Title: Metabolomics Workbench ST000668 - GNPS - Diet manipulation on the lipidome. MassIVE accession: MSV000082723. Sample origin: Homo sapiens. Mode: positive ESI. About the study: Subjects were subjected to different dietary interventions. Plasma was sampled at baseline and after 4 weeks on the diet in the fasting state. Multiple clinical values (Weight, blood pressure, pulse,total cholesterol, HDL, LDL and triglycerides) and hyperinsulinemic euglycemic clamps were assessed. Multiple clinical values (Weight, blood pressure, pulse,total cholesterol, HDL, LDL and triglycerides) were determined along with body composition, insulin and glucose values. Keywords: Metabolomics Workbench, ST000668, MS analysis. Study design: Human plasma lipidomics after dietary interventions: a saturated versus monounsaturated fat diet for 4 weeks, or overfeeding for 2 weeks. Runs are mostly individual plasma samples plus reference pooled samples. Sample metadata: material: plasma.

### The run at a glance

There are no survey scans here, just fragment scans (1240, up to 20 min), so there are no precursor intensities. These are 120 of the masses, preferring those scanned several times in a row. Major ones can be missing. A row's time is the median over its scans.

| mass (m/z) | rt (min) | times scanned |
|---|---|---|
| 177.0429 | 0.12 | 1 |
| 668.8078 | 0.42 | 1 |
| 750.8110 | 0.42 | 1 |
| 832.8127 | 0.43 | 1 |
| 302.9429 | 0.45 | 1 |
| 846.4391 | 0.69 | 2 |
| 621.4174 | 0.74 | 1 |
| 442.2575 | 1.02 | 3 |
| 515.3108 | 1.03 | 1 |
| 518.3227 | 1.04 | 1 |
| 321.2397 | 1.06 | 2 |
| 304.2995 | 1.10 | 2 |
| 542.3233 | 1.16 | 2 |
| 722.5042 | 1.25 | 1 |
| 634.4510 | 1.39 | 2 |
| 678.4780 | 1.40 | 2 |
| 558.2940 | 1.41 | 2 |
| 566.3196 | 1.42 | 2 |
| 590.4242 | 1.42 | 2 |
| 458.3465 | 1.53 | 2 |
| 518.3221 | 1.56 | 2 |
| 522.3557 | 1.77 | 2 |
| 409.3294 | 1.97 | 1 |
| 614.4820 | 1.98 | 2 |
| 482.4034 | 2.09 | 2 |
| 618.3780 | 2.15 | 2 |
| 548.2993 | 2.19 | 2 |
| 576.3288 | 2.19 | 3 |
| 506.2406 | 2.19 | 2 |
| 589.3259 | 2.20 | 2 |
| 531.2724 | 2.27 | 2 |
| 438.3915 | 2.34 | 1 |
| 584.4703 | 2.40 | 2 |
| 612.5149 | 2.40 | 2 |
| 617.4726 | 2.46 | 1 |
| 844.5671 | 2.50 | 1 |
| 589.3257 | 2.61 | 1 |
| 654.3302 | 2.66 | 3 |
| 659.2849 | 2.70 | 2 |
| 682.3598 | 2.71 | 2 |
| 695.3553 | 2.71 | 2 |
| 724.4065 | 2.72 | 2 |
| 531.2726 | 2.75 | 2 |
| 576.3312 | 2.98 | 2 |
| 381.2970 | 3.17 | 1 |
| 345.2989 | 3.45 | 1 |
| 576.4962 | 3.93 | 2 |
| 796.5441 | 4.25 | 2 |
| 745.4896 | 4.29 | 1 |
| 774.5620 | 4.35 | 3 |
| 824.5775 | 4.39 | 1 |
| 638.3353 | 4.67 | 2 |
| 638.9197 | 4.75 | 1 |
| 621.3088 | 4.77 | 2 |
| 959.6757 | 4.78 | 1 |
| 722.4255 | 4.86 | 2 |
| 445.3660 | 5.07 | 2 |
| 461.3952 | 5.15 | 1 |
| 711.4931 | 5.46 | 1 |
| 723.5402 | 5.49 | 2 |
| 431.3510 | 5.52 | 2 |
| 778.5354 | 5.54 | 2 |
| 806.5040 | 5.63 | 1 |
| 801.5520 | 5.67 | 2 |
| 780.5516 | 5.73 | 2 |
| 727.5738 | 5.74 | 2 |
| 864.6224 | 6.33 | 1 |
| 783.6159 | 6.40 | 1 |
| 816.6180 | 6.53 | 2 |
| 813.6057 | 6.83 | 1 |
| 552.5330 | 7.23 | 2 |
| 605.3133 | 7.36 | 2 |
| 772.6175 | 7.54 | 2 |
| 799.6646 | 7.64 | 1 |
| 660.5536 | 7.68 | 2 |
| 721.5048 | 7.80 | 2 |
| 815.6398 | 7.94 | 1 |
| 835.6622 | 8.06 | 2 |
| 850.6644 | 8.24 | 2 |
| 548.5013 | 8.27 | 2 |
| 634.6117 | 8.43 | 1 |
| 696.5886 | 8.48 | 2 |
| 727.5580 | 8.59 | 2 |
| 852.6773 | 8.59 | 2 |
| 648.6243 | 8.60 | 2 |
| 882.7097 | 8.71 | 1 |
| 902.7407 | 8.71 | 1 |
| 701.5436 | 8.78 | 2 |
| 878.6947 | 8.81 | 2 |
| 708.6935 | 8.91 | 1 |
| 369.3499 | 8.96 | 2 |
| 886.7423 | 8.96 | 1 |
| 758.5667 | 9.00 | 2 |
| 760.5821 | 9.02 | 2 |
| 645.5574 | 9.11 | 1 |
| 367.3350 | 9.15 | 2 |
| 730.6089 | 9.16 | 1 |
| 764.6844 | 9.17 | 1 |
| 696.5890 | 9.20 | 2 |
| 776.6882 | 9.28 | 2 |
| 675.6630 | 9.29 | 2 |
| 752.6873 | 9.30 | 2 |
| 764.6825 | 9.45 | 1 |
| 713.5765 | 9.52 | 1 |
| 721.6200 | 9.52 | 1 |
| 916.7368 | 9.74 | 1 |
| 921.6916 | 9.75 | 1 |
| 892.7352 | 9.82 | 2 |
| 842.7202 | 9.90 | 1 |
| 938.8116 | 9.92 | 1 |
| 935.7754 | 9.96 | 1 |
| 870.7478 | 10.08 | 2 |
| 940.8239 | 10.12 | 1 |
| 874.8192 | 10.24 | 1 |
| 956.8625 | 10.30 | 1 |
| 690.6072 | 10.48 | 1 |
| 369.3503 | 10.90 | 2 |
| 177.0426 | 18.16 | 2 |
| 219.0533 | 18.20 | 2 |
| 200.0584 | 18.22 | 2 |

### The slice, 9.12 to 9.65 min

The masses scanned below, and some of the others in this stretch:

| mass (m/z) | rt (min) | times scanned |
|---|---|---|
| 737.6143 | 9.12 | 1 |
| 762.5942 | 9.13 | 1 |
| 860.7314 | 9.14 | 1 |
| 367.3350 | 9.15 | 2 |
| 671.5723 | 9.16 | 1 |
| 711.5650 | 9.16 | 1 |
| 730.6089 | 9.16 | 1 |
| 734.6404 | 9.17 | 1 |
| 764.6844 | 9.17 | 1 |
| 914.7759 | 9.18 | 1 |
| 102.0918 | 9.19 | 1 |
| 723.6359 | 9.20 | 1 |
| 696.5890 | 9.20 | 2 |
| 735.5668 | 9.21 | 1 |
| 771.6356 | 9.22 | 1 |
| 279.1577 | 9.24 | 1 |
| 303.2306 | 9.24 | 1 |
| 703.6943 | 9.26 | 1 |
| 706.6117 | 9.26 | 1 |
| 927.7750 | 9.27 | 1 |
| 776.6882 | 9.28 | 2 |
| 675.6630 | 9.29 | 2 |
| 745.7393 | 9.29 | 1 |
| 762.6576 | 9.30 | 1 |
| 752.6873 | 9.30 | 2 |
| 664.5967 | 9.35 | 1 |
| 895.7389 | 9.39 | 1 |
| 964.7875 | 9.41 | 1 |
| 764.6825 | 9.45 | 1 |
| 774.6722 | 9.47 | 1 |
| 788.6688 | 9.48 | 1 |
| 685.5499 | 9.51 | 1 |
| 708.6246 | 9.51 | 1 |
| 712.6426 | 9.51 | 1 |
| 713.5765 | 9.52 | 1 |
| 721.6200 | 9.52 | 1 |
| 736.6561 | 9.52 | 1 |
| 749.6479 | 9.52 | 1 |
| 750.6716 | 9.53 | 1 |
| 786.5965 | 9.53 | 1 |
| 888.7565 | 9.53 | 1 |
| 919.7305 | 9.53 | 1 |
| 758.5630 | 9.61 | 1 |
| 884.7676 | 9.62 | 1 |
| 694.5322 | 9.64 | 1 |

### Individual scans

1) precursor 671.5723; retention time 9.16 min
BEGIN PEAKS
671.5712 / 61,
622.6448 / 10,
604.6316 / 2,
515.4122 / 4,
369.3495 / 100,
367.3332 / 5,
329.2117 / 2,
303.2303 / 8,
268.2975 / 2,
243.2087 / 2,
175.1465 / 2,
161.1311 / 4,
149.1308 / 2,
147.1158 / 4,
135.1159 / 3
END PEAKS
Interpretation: Probably CE 20:5, C47H74O2, as [M+H]+.
Peak formulas, by exact mass: 147.1158 C11H15+; 303.2303 C20H31O2+; 367.3332 C27H43+; 369.3495 C27H45+; 671.5712 C47H75O2+ precursor

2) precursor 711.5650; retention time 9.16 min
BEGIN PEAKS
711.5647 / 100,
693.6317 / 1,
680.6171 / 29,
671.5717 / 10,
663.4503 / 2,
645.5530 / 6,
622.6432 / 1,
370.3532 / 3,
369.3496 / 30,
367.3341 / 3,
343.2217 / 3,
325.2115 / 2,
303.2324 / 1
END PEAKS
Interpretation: Tentatively the lipid CE 20:4;O (C47H76O3, [M+Na]+). This scan alone may not settle the call.
Peak formulas, by exact mass: 325.2115 C20H30NaO2+; 343.2217 C20H32NaO3+; 645.5530 C43H74NaO2+ (C4H2O lost); 711.5647 C47H76NaO3+ precursor

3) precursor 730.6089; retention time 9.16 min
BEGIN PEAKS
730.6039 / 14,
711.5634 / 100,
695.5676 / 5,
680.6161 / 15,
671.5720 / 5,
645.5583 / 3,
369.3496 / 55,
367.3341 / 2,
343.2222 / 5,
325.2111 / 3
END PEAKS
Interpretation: Best ion formula, uncertain: C47H81NNaO3+. Another ion of the same compound would help confirm this. Some main peaks are unassigned, so the spectrum may be mixed.

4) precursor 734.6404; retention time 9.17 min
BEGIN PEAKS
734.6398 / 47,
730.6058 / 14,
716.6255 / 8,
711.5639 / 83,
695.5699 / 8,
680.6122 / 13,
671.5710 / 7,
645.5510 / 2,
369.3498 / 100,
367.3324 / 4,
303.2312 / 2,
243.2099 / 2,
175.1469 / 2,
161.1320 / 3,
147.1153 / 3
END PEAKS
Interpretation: Ion C49H84NO3+, likely [M+NH4]+ of C49H80O3; structure open. This scan alone may not settle the call.
Peak formulas, by exact mass: 369.3498 C27H45+; 671.5710 C47H75O2+; 680.6122 C49H78N+ (3 H2O lost); 734.6398 C49H84NO3+ precursor
Chance of each structure for C49H80O3 [M+NH4]+: CCCCCc1oc(C=CCCCCCCCCC(=O)OC2CCC3(C)C(=CCC4C3CCC3(C)C(C(C)CCCC(C)C)CCC43)C2)c(C)c1C, p=27%; other, p=73%

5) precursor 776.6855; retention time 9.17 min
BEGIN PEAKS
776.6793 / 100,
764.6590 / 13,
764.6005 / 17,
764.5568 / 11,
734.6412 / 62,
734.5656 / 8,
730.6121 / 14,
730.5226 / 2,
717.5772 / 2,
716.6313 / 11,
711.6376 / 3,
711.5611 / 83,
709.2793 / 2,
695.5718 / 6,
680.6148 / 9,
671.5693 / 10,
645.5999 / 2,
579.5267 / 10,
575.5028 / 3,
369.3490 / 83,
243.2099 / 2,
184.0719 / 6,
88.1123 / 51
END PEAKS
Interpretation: Precursor loses C3H6 to 734.6412. Fragments with one fitting formula: 88.1123 C5H14N+.

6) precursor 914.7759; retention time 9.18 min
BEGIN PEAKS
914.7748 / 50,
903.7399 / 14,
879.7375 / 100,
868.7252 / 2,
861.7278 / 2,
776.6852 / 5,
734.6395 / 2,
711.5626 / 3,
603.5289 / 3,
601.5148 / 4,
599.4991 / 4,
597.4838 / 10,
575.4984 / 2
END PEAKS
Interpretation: Best ion formula, uncertain: C57H104NO7+.
Peak formulas, by exact mass: 597.4838 C39H65O4+; 599.4991 C39H67O4+; 601.5148 C39H69O4+; 879.7375 C57H99O6+ (H2O + NH3 lost); 914.7748 C57H104NO7+ precursor

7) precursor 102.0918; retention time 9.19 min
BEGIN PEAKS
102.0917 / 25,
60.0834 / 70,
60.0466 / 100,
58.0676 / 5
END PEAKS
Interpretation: Best ion formula, uncertain: C5H12NO+. Some main peaks are unassigned, so the spectrum may be mixed.

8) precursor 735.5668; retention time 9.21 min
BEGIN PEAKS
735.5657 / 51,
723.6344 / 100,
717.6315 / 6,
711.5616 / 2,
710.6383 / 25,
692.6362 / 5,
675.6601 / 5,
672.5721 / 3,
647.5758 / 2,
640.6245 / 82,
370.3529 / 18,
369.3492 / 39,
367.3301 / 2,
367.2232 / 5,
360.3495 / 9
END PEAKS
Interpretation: Ion formula C49H76NaO3+; adduct and structure open. Another ion of the same compound would help confirm this. Some main peaks are unassigned, so the spectrum may be mixed.

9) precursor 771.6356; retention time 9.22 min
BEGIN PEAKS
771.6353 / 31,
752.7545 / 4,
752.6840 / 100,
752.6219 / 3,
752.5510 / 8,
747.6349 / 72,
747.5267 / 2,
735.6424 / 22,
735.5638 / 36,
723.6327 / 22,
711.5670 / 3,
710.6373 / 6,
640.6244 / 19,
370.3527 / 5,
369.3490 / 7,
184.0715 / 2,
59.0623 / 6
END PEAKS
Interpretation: Best ion formula, uncertain: C44H88N2O6P+. This scan alone may not settle the call.

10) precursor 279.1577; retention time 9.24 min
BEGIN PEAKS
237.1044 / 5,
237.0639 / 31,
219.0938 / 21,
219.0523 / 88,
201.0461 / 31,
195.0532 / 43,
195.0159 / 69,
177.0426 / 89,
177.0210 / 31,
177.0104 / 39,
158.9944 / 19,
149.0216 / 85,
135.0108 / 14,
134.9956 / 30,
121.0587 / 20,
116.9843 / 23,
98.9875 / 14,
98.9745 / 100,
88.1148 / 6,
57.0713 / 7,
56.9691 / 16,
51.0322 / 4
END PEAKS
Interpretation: Ion formula C16H23O4+; adduct and structure open. Some main peaks are unassigned, so the spectrum may be mixed.

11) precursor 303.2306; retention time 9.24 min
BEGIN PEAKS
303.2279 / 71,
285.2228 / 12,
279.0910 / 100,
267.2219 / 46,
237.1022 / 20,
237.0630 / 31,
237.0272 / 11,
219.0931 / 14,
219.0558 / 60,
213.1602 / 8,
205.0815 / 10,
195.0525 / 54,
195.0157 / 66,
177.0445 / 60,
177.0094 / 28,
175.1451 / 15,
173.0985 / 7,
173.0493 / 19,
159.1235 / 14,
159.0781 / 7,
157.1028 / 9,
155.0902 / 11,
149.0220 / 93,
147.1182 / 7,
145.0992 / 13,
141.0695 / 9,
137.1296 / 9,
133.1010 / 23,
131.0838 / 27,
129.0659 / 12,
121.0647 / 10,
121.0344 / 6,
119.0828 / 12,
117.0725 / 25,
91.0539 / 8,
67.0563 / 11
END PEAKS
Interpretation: Fragments with one fitting formula: 133.1010 C10H13+, 91.0539 C7H7+.

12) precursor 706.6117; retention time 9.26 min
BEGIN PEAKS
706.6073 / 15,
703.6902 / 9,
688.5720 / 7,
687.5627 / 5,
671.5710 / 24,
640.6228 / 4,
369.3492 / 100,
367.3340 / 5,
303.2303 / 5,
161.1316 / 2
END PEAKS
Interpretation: [M+NH4]+ of CE 20:4;O, C47H76O3.
Peak formulas, by exact mass: 303.2303 C20H31O2+; 367.3340 C27H43+; 369.3492 C27H45+; 671.5710 C47H75O2+ (H2O + NH3 lost); 706.6073 C47H80NO3+ precursor

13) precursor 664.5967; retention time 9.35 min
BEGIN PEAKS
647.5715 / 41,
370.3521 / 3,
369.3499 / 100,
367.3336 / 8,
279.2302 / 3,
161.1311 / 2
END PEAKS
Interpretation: cholesteryl ester; CE 18:3; C45H74O2; [M+NH4]+.
Peak formulas, by exact mass: 367.3336 C27H43+; 369.3499 C27H45+; 647.5715 C45H75O2+ (NH3 lost)

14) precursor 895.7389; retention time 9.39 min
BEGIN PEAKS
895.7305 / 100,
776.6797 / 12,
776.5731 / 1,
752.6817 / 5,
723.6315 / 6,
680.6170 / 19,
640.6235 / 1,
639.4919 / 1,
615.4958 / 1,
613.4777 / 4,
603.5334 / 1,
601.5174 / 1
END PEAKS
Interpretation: Best ion formula, uncertain: C55H100NaO7+. Class: Glycerolipids. Another ion of the same compound would help confirm this.
Peak formulas, by exact mass: 639.4919 C39H68NaO5+; 723.6315 C48H83O4+; 895.7305 C55H100NaO7+ precursor

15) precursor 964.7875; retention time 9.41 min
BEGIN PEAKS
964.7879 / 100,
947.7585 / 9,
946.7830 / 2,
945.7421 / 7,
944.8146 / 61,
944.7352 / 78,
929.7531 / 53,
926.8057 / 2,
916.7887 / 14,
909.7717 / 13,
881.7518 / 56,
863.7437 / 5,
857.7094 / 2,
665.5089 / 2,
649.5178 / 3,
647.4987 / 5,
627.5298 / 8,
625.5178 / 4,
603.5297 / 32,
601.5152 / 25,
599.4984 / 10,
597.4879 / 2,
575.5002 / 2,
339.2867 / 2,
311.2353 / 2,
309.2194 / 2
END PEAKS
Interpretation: Precursor loses NH3 to 947.7585, H2O + NH3 to 929.7531, CH4S to 916.7887.

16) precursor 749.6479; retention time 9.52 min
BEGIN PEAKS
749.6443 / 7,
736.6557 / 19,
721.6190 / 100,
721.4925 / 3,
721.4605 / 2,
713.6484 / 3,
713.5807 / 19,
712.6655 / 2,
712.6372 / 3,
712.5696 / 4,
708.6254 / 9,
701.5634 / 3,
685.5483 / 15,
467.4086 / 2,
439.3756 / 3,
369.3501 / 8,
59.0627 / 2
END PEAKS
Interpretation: Best ion formula, uncertain: C49H85N2O3+. Another ion of the same compound would help confirm this.
Peak formulas, by exact mass: 369.3501 C27H45+; 708.6254 C47H82NO3+ (C2H3N lost); 721.6190 C47H81N2O3+ (C2H4 lost); 749.6443 C49H85N2O3+ precursor

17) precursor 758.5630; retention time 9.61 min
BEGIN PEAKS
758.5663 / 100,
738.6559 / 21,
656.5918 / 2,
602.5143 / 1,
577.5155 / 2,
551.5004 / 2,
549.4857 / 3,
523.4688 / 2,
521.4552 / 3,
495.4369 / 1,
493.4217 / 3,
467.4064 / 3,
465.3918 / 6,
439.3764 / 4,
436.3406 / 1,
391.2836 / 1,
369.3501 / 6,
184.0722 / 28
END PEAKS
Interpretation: Fragments are those of a phosphatidylcholine. Mass fits PC 34:2, C42H80NO8P, as [M+H]+. Only the total of carbons and double bonds is known.
Peak formulas, by exact mass: 184.0722 C5H15NO4P+; 369.3501 C27H45+; 436.3406 C26H46NO4+; 439.3764 C27H51O4+; 465.3918 C29H53O4+; 467.4064 C29H55O4+; 493.4217 C31H57O4+; 495.4369 C31H59O4+; 521.4552 C33H61O4+; 523.4688 C33H63O4+; 549.4857 C35H65O4+; 551.5004 C35H67O4+; 577.5155 C37H69O4+; 758.5663 C42H81NO8P+ precursor

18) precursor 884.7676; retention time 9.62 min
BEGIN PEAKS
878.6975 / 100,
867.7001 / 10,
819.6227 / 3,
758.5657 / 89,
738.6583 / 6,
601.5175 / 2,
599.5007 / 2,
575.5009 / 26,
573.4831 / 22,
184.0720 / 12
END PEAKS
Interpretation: triacylglycerol; TG 53:5; C56H98O6; [M+NH4]+. Only the total of carbons and double bonds is known.
Peak formulas, by exact mass: 573.4831 C37H65O4+; 575.5009 C37H67O4+; 738.6583 C45H88NO6+

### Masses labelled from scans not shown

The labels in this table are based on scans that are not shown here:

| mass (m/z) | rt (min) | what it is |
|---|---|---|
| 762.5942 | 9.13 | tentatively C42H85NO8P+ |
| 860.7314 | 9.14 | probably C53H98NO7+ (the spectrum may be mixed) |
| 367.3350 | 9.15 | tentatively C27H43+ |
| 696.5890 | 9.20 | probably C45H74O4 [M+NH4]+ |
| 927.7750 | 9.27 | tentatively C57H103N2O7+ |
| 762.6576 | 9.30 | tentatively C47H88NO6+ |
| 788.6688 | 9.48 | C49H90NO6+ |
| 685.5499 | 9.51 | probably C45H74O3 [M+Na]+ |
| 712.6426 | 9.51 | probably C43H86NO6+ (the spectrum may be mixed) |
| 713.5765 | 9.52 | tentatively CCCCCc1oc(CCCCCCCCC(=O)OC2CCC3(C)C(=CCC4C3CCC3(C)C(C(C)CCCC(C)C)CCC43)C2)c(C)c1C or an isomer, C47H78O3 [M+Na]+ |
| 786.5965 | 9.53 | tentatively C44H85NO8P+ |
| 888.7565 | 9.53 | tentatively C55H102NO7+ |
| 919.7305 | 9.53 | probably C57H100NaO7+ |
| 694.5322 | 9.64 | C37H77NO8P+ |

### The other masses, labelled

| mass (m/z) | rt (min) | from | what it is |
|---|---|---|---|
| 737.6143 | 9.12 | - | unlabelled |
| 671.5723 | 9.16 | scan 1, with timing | likely CE 20:5, C47H74O2 [M+H]+, though it may just be [M+H-H2O]+ of the molecule that gives 711.5650 (tentatively CE 20:4;O) |
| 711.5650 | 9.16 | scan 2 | tentatively CE 20:4;O, C47H76O3 [M+Na]+ |
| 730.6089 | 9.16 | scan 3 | tentatively C47H81NNaO3+ (the spectrum may be mixed) |
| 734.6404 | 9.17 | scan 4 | probably C49H80O3 [M+NH4]+ |
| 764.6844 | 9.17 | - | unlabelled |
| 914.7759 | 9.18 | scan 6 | tentatively C57H104NO7+ |
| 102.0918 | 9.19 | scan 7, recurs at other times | tentatively C5H12NO+ (the spectrum may be mixed) (perhaps background, or a peak's tail) |
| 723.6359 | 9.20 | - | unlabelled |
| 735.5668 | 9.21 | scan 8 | probably C49H76NaO3+ (the spectrum may be mixed) |
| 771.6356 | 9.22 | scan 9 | tentatively C44H88N2O6P+ |
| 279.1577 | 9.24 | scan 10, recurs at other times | probably C16H23O4+ (the spectrum may be mixed) (perhaps background, or a peak's tail) |
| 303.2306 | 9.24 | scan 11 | unlabelled |
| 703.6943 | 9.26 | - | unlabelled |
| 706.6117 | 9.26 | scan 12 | CE 20:4;O, C47H76O3 [M+NH4]+ |
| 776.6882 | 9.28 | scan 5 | unlabelled |
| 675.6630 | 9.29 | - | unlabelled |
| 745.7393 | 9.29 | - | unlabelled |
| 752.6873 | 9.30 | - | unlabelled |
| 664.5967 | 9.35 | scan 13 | CE 18:3, C45H74O2 [M+NH4]+ |
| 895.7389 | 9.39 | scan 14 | tentatively C55H100NaO7+ |
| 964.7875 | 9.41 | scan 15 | unlabelled |
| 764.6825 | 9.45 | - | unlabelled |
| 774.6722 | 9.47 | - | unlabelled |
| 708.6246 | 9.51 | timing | probably [M+NH4]+ of the molecule that gives 713.5765 (C47H78O3) |
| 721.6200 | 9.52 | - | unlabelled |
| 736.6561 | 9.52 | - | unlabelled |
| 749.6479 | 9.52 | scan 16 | tentatively C49H85N2O3+ |
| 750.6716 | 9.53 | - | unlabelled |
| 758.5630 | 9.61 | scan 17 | PC 34:2, C42H80NO8P [M+H]+ |
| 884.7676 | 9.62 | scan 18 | TG 53:5, C56H98O6 [M+NH4]+ |

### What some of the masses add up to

- At 9.52 min, 2 masses probably come from one molecule, tentatively CCCCCc1oc(CCCCCCCCC(=O)OC2CCC3(C)C(=CCC4C3CCC3(C)C(C(C)CCCC(C)C)CCC43)C2)c(C)c1C or an isomer (C47H78O3): 713.5765 [M+Na]+ and 708.6246 [M+NH4]+.